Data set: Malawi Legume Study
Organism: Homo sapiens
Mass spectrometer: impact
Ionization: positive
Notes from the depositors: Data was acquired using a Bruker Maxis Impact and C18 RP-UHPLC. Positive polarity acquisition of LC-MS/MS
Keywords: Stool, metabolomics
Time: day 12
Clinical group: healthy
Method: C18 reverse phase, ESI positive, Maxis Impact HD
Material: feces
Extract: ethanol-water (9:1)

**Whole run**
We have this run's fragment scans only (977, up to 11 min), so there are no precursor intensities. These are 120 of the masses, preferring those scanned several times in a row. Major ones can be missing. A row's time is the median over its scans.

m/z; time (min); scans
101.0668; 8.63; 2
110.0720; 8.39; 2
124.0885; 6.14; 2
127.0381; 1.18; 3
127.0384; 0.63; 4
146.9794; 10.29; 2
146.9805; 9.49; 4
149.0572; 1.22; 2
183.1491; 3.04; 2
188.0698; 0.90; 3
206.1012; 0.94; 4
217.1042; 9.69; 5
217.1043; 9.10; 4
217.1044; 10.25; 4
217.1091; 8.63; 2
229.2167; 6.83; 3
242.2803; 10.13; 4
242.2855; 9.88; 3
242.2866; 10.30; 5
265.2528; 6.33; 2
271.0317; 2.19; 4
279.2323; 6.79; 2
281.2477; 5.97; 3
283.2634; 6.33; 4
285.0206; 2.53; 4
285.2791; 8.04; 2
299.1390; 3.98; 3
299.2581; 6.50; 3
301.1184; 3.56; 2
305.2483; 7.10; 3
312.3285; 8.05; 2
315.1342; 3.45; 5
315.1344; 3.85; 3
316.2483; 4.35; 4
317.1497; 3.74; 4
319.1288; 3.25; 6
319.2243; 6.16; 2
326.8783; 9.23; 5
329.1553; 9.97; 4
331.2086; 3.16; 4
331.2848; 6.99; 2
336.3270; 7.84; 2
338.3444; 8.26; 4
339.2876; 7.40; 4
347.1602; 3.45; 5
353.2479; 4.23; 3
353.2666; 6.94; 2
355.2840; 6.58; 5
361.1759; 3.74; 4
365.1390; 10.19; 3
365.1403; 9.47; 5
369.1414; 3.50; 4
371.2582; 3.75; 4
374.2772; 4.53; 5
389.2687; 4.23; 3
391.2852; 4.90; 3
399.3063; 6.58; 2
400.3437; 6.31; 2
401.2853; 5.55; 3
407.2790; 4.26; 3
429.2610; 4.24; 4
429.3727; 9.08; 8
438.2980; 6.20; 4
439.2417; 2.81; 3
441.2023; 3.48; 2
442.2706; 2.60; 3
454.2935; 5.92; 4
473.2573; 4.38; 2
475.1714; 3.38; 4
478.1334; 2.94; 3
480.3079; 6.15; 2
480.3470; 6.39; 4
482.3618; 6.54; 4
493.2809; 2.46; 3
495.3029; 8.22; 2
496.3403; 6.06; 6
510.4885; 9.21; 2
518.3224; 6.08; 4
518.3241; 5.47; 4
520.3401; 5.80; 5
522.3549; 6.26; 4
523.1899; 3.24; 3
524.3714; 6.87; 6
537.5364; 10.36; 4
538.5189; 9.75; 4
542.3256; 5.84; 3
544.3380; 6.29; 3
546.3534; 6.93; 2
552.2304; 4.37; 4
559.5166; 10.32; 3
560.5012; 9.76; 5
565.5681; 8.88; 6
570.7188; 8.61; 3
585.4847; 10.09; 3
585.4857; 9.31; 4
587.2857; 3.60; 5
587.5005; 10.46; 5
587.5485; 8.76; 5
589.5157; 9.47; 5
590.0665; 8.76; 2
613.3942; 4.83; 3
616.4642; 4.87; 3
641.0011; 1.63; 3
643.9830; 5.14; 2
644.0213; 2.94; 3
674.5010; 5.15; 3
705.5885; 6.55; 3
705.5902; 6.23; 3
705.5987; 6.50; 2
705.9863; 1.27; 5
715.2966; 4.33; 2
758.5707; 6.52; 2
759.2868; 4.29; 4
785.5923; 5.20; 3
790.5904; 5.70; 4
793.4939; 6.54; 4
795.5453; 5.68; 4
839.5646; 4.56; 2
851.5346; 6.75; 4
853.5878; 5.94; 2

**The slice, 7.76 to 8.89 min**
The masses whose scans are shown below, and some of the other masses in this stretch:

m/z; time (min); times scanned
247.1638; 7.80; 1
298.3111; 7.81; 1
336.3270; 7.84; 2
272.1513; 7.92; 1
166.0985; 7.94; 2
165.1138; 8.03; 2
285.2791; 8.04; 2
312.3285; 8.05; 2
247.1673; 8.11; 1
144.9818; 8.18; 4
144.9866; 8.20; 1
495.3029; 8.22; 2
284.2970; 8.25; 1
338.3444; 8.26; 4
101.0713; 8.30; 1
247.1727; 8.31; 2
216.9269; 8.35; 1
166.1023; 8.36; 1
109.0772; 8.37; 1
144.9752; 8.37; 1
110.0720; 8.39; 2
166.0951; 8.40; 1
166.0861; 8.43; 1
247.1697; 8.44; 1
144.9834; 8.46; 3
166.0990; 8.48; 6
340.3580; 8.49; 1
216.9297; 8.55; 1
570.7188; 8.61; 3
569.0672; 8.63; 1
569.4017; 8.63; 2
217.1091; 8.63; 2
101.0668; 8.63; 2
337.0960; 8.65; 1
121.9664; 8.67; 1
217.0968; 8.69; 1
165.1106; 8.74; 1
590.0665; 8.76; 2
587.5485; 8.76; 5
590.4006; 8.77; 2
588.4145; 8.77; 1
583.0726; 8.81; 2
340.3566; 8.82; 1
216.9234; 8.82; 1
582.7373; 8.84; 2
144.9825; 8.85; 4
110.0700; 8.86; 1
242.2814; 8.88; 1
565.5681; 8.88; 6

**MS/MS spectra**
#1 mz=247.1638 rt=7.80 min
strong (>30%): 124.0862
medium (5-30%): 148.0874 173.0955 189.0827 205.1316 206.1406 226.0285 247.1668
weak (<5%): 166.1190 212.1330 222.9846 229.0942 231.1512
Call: Tentative composition C11H23N2O4+. A better scan would help confirm this. Some main peaks are unassigned, so the spectrum may be mixed.

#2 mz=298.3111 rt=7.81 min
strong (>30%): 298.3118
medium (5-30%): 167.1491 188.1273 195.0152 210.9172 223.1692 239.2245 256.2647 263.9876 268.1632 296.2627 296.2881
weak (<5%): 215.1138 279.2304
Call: Ion formula C19H40NO+; adduct and structure open. A better scan would help confirm this.

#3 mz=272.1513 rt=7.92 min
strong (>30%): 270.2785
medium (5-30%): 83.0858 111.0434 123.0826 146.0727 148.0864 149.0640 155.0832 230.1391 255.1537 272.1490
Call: Low-mass fragments fit 148.0864 C8H10N3+, 83.0858 C6H11+. No confident formula. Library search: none.

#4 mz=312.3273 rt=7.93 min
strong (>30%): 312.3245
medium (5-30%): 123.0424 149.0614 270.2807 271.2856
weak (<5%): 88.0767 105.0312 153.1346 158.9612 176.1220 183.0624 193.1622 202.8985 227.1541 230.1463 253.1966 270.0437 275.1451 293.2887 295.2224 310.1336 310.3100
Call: Tentative composition C20H42NO+. A better scan would help confirm this.

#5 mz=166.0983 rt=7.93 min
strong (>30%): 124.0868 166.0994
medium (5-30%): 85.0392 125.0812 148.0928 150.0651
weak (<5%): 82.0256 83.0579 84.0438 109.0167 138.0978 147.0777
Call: Neutral losses: C2H2O to 124.0868. Low-mass fragments fit 85.0392 C3H5N2O+, 84.0438 C4H6NO+. Tentative formulas, best first: C8H12N3O+, score 0.08. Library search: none.

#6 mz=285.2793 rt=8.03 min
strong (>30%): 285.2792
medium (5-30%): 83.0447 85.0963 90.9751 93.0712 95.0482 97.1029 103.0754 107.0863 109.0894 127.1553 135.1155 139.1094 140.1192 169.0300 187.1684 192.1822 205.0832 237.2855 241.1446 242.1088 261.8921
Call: Tentative composition C18H37O2+.

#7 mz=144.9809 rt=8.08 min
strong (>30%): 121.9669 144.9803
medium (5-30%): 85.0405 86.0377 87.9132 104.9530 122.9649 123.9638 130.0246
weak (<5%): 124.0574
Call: Reads as inorganic or metal-containing ion. (p = 0.65)

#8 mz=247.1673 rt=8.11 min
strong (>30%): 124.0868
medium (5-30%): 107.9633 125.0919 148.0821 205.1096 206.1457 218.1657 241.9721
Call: Ion formula C12H19N6+; adduct and structure open. A better scan would help confirm this. (p = 0.97).
Peaks: 124.0868 C6H10N3+

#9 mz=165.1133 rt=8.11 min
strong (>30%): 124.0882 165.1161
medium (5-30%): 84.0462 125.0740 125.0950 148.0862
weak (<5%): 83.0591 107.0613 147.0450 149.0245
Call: Ion formula C8H13N4+; adduct and structure open. A better scan would help confirm this.

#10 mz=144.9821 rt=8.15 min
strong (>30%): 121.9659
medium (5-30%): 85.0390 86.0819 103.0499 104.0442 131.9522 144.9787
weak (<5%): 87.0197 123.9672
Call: Reads as inorganic or metal-containing ion. (p = 0.80)

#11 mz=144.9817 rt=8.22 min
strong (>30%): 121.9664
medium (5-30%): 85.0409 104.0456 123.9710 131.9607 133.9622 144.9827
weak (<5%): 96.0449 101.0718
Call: Tentative composition C2H7ClO3P+. A better scan would help confirm this. Some main peaks are unassigned, so the spectrum may be mixed.

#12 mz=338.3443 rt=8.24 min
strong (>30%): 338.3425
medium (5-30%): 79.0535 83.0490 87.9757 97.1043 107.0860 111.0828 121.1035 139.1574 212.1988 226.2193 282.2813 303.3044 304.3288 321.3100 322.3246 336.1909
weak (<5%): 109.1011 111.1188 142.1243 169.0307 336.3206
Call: Neutral losses: C4H8 to 282.2813. Low-mass fragments fit 109.1011 C8H13+, 107.0860 C8H11+, 79.0535 C6H7+. No confident formula. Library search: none.

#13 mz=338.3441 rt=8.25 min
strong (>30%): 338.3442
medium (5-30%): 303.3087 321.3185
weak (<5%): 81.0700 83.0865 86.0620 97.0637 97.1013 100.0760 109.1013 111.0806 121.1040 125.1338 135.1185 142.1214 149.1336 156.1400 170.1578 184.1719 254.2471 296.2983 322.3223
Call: Neutral losses: NH3 to 321.3185. Low-mass fragments fit 111.0806 C7H11O+, 109.1013 C8H13+, 100.0760 C5H10NO+, 97.1013 C7H13+, 81.0700 C6H9+. No confident formula. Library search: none.

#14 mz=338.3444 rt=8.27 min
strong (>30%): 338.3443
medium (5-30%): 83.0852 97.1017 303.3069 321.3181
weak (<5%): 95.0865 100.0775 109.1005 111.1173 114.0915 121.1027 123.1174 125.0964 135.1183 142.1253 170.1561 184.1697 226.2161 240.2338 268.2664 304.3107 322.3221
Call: Neutral losses: NH3 to 321.3181, H2O + NH3 to 303.3069. Low-mass fragments fit 125.0964 C8H13O+, 123.1174 C9H15+, 114.0915 C6H12NO+, 111.1173 C8H15+, 109.1005 C8H13+, 97.1017 C7H13+, 83.0852 C6H11+. No confident formula. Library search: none.

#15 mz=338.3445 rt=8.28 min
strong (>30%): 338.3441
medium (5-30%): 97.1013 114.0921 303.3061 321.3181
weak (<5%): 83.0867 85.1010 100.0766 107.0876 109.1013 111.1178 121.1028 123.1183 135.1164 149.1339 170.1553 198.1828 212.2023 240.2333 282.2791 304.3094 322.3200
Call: Neutral losses: NH3 to 321.3181, H2O + NH3 to 303.3061. Low-mass fragments fit 135.1164 C10H15+, 109.1013 C8H13+, 97.1013 C7H13+, 85.1010 C6H13+. No confident formula. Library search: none.

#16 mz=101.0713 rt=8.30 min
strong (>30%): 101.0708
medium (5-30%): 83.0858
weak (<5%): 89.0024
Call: Tentative composition C4H9N2O+.

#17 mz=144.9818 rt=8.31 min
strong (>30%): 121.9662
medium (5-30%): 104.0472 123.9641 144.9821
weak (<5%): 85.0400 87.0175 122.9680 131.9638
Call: Reads as inorganic or metal-containing ion. (p = 0.80)

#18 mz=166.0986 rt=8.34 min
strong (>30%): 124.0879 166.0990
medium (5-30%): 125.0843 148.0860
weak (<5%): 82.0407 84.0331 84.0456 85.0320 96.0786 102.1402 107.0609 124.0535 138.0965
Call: Neutral losses: C2H2O to 124.0879. No confident formula. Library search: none.

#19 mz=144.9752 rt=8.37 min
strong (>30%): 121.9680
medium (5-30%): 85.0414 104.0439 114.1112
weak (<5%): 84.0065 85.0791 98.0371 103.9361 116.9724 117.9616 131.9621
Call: Reads as inorganic or metal-containing ion. A better scan would help confirm this. (p = 0.75)

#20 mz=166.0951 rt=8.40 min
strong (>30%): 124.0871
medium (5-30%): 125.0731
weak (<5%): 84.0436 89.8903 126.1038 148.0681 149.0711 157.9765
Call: Tentative formulas, best first: C6H13N3NaO+, score 0.12. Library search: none.

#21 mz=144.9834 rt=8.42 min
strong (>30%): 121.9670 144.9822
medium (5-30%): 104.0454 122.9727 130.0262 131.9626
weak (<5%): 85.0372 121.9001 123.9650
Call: Tentative composition C5H2N2NaS+. A better scan would help confirm this. Some main peaks are unassigned, so the spectrum may be mixed.

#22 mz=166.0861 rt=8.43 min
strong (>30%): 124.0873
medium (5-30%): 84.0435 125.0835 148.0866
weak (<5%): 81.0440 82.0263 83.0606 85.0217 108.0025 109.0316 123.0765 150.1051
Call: Likely Phenylalanine, NC(Cc1ccccc1)C(=O)O (C9H11NO2, [M+H]+). A better scan would help confirm this. (p = 0.78).
Peaks: 84.0435 C4H6NO+ loss of C5H6O
Candidates for C9H11NO2 [M+H]+, with the chance of each: 78% Phenylalanine, NC(Cc1ccccc1)C(=O)O; 22% other

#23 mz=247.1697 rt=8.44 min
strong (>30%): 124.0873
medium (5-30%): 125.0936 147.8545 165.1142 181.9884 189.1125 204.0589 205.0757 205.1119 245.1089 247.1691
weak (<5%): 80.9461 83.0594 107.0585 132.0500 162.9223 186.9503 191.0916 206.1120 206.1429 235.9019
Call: Tentative composition C16H23O2+. A better scan would help confirm this. (p = 0.88)

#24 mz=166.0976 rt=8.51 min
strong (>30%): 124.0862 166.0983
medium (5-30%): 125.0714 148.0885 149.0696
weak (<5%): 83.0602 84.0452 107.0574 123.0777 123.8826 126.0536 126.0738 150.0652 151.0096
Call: Ion formula C8H12N3O+; adduct and structure open. A better scan would help confirm this. (p = 0.98).
Peaks: 166.0983 precursor; 125.0714 C6H9N2O+ loss of C2H3N; 124.0862 C6H10N3+ loss of C2H2O; 84.0452 C4H6NO+ loss of C4H6N2

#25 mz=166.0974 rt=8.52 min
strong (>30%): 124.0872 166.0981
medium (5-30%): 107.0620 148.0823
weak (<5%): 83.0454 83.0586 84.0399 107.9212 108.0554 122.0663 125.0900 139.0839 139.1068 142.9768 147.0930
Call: Likely formula C8H11N3O ([M+H]+, ion C8H12N3O+). A better scan would help confirm this. (p = 0.87).
Peaks: 166.0981 precursor; 124.0872 C6H10N3+ loss of C2H2O; 108.0554 C5H6N3+ loss of C3H6O
Candidates for C8H11N3O [M+H]+, with the chance of each: 10% N-(2,4-diaminophenyl)acetamide, CC(=O)Nc1ccc(N)cc1N; 90% other

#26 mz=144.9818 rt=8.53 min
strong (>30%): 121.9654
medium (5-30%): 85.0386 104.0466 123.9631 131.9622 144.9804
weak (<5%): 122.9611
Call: Reads as inorganic or metal-containing ion. (p = 0.80)

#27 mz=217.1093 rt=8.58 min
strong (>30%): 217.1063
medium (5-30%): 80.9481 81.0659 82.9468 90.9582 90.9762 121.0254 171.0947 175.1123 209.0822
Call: Reads as inorganic or metal-containing ion. A better scan would help confirm this. (p = 0.74)

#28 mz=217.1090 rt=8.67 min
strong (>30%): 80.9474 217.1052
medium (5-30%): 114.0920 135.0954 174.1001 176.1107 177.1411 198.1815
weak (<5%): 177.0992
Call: Reads as inorganic or metal-containing ion. A better scan would help confirm this. (p = 0.75)

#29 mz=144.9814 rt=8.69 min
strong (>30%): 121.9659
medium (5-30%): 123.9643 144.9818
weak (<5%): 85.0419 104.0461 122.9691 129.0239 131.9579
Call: Reads as inorganic or metal-containing ion. (p = 0.80)

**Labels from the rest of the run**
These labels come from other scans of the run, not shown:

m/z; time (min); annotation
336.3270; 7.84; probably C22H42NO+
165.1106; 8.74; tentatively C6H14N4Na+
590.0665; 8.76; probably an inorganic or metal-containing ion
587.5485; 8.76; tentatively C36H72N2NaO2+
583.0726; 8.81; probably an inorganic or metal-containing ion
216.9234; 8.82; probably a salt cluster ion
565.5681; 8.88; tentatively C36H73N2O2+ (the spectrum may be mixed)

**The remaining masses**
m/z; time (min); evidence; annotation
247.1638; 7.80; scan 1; tentatively C11H23N2O4+ (the spectrum may be mixed)
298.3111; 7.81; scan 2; probably C19H40NO+
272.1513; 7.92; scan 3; unlabelled
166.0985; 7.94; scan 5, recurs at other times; unlabelled (perhaps background, or a peak's tail)
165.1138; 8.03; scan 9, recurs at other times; probably C8H13N4+ (perhaps background, or a peak's tail)
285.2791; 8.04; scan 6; tentatively C18H37O2+
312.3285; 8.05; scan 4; tentatively C20H42NO+
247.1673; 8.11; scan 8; probably C12H19N6+
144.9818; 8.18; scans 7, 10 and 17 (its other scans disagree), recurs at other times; probably an inorganic or metal-containing ion (perhaps background, or a peak's tail)
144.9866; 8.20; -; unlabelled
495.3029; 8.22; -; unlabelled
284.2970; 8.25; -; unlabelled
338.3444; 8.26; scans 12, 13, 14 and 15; unlabelled
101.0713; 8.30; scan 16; tentatively C4H9N2O+
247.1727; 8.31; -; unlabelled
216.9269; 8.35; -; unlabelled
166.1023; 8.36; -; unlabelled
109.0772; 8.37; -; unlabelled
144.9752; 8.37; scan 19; probably an inorganic or metal-containing ion
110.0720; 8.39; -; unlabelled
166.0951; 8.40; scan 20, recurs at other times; unlabelled (perhaps background, or a peak's tail)
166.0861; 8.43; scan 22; likely Phenylalanine, C9H11NO2 [M+H]+
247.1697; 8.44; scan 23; tentatively C16H23O2+
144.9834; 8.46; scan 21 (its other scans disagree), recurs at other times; tentatively C5H2N2NaS+ (the spectrum may be mixed) (perhaps background, or a peak's tail)
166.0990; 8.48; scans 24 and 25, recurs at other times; probably C8H11N3O [M+H]+ (perhaps background, or a peak's tail)
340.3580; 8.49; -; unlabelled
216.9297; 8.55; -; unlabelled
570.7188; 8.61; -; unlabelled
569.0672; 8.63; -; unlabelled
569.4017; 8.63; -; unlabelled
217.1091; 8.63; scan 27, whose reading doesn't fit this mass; unlabelled
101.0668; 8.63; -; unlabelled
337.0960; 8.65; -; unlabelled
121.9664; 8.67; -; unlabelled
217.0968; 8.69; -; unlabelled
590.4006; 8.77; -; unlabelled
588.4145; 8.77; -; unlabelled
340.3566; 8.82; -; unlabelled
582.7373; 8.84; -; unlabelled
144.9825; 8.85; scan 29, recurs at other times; probably an inorganic or metal-containing ion (perhaps background, or a peak's tail)
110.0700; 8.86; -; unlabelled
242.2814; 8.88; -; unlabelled